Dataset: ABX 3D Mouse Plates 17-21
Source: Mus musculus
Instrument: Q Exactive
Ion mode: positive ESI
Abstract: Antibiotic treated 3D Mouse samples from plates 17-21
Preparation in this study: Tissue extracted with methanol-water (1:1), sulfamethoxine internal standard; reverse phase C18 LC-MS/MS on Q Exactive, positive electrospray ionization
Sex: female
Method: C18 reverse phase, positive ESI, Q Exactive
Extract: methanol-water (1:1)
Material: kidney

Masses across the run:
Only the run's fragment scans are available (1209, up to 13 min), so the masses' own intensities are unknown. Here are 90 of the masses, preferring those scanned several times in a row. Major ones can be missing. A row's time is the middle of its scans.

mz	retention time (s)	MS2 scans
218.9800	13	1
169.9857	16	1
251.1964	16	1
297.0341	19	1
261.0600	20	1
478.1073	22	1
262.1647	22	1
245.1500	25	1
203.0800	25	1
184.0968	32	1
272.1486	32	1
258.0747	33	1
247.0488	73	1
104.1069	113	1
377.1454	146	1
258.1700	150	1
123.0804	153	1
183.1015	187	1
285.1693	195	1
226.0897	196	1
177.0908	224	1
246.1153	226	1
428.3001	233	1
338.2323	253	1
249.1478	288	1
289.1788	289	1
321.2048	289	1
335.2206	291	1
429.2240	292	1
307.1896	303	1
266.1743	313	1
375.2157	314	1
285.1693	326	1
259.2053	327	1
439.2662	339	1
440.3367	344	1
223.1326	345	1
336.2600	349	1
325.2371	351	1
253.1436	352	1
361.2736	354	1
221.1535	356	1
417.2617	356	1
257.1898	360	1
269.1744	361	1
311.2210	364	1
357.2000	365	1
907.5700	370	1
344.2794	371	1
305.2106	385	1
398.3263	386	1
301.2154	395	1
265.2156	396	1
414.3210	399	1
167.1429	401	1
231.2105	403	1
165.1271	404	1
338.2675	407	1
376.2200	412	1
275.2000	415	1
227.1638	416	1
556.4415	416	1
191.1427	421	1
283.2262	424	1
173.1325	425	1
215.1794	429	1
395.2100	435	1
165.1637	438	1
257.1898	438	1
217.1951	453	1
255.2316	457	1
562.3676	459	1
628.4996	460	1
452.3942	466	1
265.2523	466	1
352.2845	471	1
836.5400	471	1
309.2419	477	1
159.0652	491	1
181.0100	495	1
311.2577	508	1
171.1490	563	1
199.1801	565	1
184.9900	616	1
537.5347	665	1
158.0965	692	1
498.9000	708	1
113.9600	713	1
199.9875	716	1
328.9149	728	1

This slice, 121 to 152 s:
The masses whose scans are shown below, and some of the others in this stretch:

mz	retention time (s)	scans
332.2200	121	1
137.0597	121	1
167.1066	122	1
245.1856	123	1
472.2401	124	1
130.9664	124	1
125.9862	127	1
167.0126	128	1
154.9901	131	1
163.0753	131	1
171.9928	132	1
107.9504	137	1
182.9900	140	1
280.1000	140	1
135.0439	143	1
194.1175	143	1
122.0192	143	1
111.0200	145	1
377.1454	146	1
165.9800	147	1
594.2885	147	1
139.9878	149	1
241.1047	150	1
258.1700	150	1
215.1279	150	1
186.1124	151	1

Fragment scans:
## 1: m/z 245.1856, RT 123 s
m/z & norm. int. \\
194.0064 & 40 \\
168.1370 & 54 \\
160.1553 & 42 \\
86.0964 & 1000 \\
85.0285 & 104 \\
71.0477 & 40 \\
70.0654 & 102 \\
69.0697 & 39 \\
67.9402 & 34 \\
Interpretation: [M+H]+ of C12H24N2O3; a weak lead is H-Leu-Ile-OH, CCC(C)C(NC(=O)C(N)CC(C)C)C(=O)O or something close to it. (p = 0.56). Class: Carboxylic acids and derivatives.
Peak formulas, by exact mass:
m/z 86.0964 C5H12N+
m/z 85.0285 C4H5O2+
m/z 70.0654 C4H8N+

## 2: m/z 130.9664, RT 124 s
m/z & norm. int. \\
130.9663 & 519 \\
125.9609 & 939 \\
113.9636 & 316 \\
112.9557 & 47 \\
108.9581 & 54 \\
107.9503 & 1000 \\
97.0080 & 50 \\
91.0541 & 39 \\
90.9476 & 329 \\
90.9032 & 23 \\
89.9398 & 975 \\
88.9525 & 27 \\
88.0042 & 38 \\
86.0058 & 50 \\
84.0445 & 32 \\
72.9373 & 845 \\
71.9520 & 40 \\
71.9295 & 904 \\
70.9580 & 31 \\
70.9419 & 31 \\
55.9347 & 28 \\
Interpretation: Likely inorganic or metal-containing ion. (p = 0.80)

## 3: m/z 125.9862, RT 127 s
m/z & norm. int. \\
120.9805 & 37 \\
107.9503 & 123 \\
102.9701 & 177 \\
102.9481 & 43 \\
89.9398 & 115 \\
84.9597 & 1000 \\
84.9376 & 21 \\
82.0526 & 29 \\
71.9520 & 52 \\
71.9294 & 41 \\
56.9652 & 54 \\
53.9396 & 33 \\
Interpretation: Likely inorganic or metal-containing ion. (p = 0.80)

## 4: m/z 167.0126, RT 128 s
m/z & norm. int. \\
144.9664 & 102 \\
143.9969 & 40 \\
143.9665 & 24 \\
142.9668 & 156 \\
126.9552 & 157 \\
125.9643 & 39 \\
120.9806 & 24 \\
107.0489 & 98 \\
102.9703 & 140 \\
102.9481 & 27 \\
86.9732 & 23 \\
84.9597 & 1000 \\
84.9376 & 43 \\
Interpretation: Likely inorganic or metal-containing ion. (p = 0.80)

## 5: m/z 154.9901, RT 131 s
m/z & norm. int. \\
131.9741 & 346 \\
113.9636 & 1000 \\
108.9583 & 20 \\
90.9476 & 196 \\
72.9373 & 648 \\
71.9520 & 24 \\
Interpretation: Likely inorganic or metal-containing ion. (p = 0.80)

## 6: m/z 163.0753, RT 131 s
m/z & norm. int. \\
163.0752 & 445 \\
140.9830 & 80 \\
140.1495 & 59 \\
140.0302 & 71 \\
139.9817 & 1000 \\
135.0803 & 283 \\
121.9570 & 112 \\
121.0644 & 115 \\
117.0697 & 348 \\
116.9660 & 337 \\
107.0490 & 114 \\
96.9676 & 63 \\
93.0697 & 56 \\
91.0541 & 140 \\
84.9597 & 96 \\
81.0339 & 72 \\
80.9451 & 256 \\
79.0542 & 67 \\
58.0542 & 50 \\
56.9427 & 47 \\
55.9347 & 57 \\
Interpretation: Ion formula C10H11O2+; adduct and structure open. This scan alone may not settle the call. Much of the strong signal is not assigned to this ion.

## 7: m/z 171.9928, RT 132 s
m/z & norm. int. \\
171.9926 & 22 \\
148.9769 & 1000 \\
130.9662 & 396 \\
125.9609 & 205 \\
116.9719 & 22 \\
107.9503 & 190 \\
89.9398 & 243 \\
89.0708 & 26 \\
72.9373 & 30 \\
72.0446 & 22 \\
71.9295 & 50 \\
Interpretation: Likely inorganic or metal-containing ion. (p = 0.80)

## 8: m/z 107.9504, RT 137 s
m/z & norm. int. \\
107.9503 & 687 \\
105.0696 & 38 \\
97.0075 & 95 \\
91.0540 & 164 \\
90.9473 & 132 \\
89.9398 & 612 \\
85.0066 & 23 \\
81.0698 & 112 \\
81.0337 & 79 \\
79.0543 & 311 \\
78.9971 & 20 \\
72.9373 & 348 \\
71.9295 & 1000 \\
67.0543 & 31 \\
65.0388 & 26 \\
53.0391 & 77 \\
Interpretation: Reads as iron adduct ion (FeH4O3+). (p = 0.97)

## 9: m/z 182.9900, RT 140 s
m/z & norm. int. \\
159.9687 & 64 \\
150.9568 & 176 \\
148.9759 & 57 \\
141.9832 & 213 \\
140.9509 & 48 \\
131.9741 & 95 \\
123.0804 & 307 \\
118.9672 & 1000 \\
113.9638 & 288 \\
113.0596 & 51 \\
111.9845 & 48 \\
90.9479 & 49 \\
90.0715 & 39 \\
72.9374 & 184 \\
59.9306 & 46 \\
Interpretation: Likely inorganic or metal-containing ion. (p = 0.80)

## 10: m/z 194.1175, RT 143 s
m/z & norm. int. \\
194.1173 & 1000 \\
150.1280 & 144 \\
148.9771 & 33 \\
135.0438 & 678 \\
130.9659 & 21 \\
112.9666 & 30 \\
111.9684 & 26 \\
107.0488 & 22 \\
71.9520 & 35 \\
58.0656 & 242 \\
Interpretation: Tentatively (4-carboxyphenyl)methyl-trimethylazanium, C[N+](C)(C)Cc1ccc(C(=O)O)cc1 (C11H16NO2, [M]+). (p = 0.56).
Peak formulas, by exact mass:
m/z 194.1173 C11H16NO2+ (precursor)
m/z 150.1280 C10H16N+ (CO2 lost)
m/z 135.0438 C8H7O2+ (C3H9N lost)
m/z 58.0656 C3H8N+
Structure candidates for C11H16NO2 [M]+, most likely first:
(4-carboxyphenyl)methyl-trimethylazanium, C[N+](C)(C)Cc1ccc(C(=O)O)cc1 (0.56)
(3-carboxyphenyl)methyl-trimethylazanium, C[N+](C)(C)Cc1cccc(C(=O)O)c1 (0.06)
not listed (0.38)

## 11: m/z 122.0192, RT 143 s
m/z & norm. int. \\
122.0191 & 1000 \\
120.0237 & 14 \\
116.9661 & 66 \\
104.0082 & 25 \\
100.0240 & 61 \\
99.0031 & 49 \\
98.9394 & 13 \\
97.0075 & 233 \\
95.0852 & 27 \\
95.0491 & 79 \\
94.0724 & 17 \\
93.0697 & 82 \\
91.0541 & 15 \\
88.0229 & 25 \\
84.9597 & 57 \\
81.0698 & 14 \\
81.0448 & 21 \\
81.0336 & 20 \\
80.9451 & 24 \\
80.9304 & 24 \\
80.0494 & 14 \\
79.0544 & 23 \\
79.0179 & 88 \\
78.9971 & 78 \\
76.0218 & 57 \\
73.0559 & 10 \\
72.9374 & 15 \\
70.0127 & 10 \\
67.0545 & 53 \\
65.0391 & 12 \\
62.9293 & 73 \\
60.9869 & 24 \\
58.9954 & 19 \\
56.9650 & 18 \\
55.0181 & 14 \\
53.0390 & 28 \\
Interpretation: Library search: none. Formula: undetermined. Precursor loses H2O to 104.0082.

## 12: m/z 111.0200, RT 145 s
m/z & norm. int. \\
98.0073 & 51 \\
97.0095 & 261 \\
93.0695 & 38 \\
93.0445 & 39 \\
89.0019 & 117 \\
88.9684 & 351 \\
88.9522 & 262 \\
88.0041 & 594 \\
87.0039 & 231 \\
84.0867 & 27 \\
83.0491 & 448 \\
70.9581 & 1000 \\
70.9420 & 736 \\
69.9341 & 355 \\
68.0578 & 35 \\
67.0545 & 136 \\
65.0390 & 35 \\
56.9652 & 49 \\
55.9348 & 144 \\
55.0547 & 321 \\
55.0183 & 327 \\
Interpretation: Likely inorganic or metal-containing ion. This scan alone may not settle the call. (p = 0.78)

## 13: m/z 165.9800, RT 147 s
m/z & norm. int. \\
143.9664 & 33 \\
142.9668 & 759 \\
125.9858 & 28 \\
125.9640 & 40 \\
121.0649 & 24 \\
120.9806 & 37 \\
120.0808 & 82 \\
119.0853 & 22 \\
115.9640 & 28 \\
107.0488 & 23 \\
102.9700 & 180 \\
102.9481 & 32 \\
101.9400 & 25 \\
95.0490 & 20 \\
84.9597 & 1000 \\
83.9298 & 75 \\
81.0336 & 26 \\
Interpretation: Likely inorganic or metal-containing ion. (p = 0.80)

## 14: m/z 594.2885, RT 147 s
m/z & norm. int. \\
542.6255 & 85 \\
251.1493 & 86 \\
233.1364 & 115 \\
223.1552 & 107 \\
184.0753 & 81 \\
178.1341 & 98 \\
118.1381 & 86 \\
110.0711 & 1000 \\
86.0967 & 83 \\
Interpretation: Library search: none. Formula: undetermined. Small ions: 110.0711 C5H8N3+, 86.0967 C5H12N+. Often a marker: 110.0711 (histidine immonium); isomers are possible.

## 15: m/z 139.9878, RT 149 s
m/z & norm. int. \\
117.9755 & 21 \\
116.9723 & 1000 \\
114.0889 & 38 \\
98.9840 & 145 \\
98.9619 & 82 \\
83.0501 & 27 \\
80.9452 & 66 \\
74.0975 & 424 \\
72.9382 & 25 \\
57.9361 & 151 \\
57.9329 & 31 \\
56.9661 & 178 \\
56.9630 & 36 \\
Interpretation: Likely inorganic or metal-containing ion. (p = 0.80)

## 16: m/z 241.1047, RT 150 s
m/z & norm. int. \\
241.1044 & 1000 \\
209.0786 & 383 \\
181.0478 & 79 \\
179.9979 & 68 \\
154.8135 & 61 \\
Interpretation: Ion formula probably C10H18NaO5+. (p = 0.90).
Peak formulas, by exact mass:
m/z 241.1044 C10H18NaO5+ (precursor)
m/z 209.0786 C9H14NaO4+ (CH4O lost)
m/z 181.0478 C7H10NaO4+ (C3H8O lost)

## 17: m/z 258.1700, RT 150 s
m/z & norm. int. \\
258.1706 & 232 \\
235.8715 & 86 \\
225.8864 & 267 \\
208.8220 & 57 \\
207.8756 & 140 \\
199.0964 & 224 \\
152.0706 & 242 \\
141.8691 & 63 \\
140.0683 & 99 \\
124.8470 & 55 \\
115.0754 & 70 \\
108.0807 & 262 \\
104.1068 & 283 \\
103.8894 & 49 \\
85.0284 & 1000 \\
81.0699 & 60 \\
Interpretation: Ion formula C13H24NO4+; adduct and structure open. (p = 1.00). Class: Fatty Acyls.
Peak formulas, by exact mass:
m/z 258.1706 C13H24NO4+ (precursor)
m/z 199.0964 C10H15O4+ (C3H9N lost)
m/z 115.0754 C6H11O2+
m/z 108.0807 C7H10N+
m/z 104.1068 C5H14NO+
m/z 85.0284 C4H5O2+
m/z 81.0699 C6H9+

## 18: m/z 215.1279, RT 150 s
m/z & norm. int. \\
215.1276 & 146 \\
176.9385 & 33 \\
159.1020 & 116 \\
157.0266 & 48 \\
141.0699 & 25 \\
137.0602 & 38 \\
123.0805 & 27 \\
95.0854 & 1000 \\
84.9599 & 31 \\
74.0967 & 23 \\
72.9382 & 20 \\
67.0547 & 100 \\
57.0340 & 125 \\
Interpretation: Ion formula probably C11H19O4+. This ion alone may not settle the call. (p = 0.75).
Peak formulas, by exact mass:
m/z 215.1276 C11H19O4+ (precursor)
m/z 159.1020 C8H15O3+ (C3H4O lost)
m/z 95.0854 C7H11+
m/z 67.0547 C5H7+
m/z 57.0340 C3H5O+

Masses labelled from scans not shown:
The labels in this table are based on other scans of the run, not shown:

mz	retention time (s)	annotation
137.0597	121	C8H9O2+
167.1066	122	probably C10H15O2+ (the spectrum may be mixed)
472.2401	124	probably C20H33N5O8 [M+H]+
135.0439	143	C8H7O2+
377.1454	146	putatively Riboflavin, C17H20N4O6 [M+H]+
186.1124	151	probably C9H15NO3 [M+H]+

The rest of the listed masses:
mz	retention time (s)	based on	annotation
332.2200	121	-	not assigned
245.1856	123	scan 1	tentatively H-Leu-Ile-OH or an isomer, C12H24N2O3 [M+H]+
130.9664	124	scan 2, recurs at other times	probably an inorganic or metal-containing ion (perhaps background, or a peak's tail)
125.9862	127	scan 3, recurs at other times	probably an inorganic or metal-containing ion (perhaps background, or a peak's tail)
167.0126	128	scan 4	probably an inorganic or metal-containing ion
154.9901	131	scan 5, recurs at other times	probably an inorganic or metal-containing ion (perhaps background, or a peak's tail)
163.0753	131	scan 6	probably C10H11O2+ (the spectrum may be mixed)
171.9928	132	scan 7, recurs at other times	probably an inorganic or metal-containing ion (perhaps background, or a peak's tail)
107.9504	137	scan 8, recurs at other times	probably an iron adduct ion (perhaps background, or a peak's tail)
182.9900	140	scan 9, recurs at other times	probably an inorganic or metal-containing ion (perhaps background, or a peak's tail)
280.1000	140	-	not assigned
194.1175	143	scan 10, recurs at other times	tentatively (4-carboxyphenyl)methyl-trimethylazanium, C11H16NO2 [M]+, usually a lab contaminant (perhaps background, or a peak's tail)
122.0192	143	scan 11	not assigned
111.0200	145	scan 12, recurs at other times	probably an inorganic or metal-containing ion (perhaps background, or a peak's tail)
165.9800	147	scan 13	probably an inorganic or metal-containing ion
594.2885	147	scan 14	not assigned
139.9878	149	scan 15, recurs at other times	probably an inorganic or metal-containing ion (perhaps background, or a peak's tail)
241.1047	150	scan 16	tentatively C10H18NaO5+
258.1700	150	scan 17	C13H24NO4+
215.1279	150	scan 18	tentatively C11H19O4+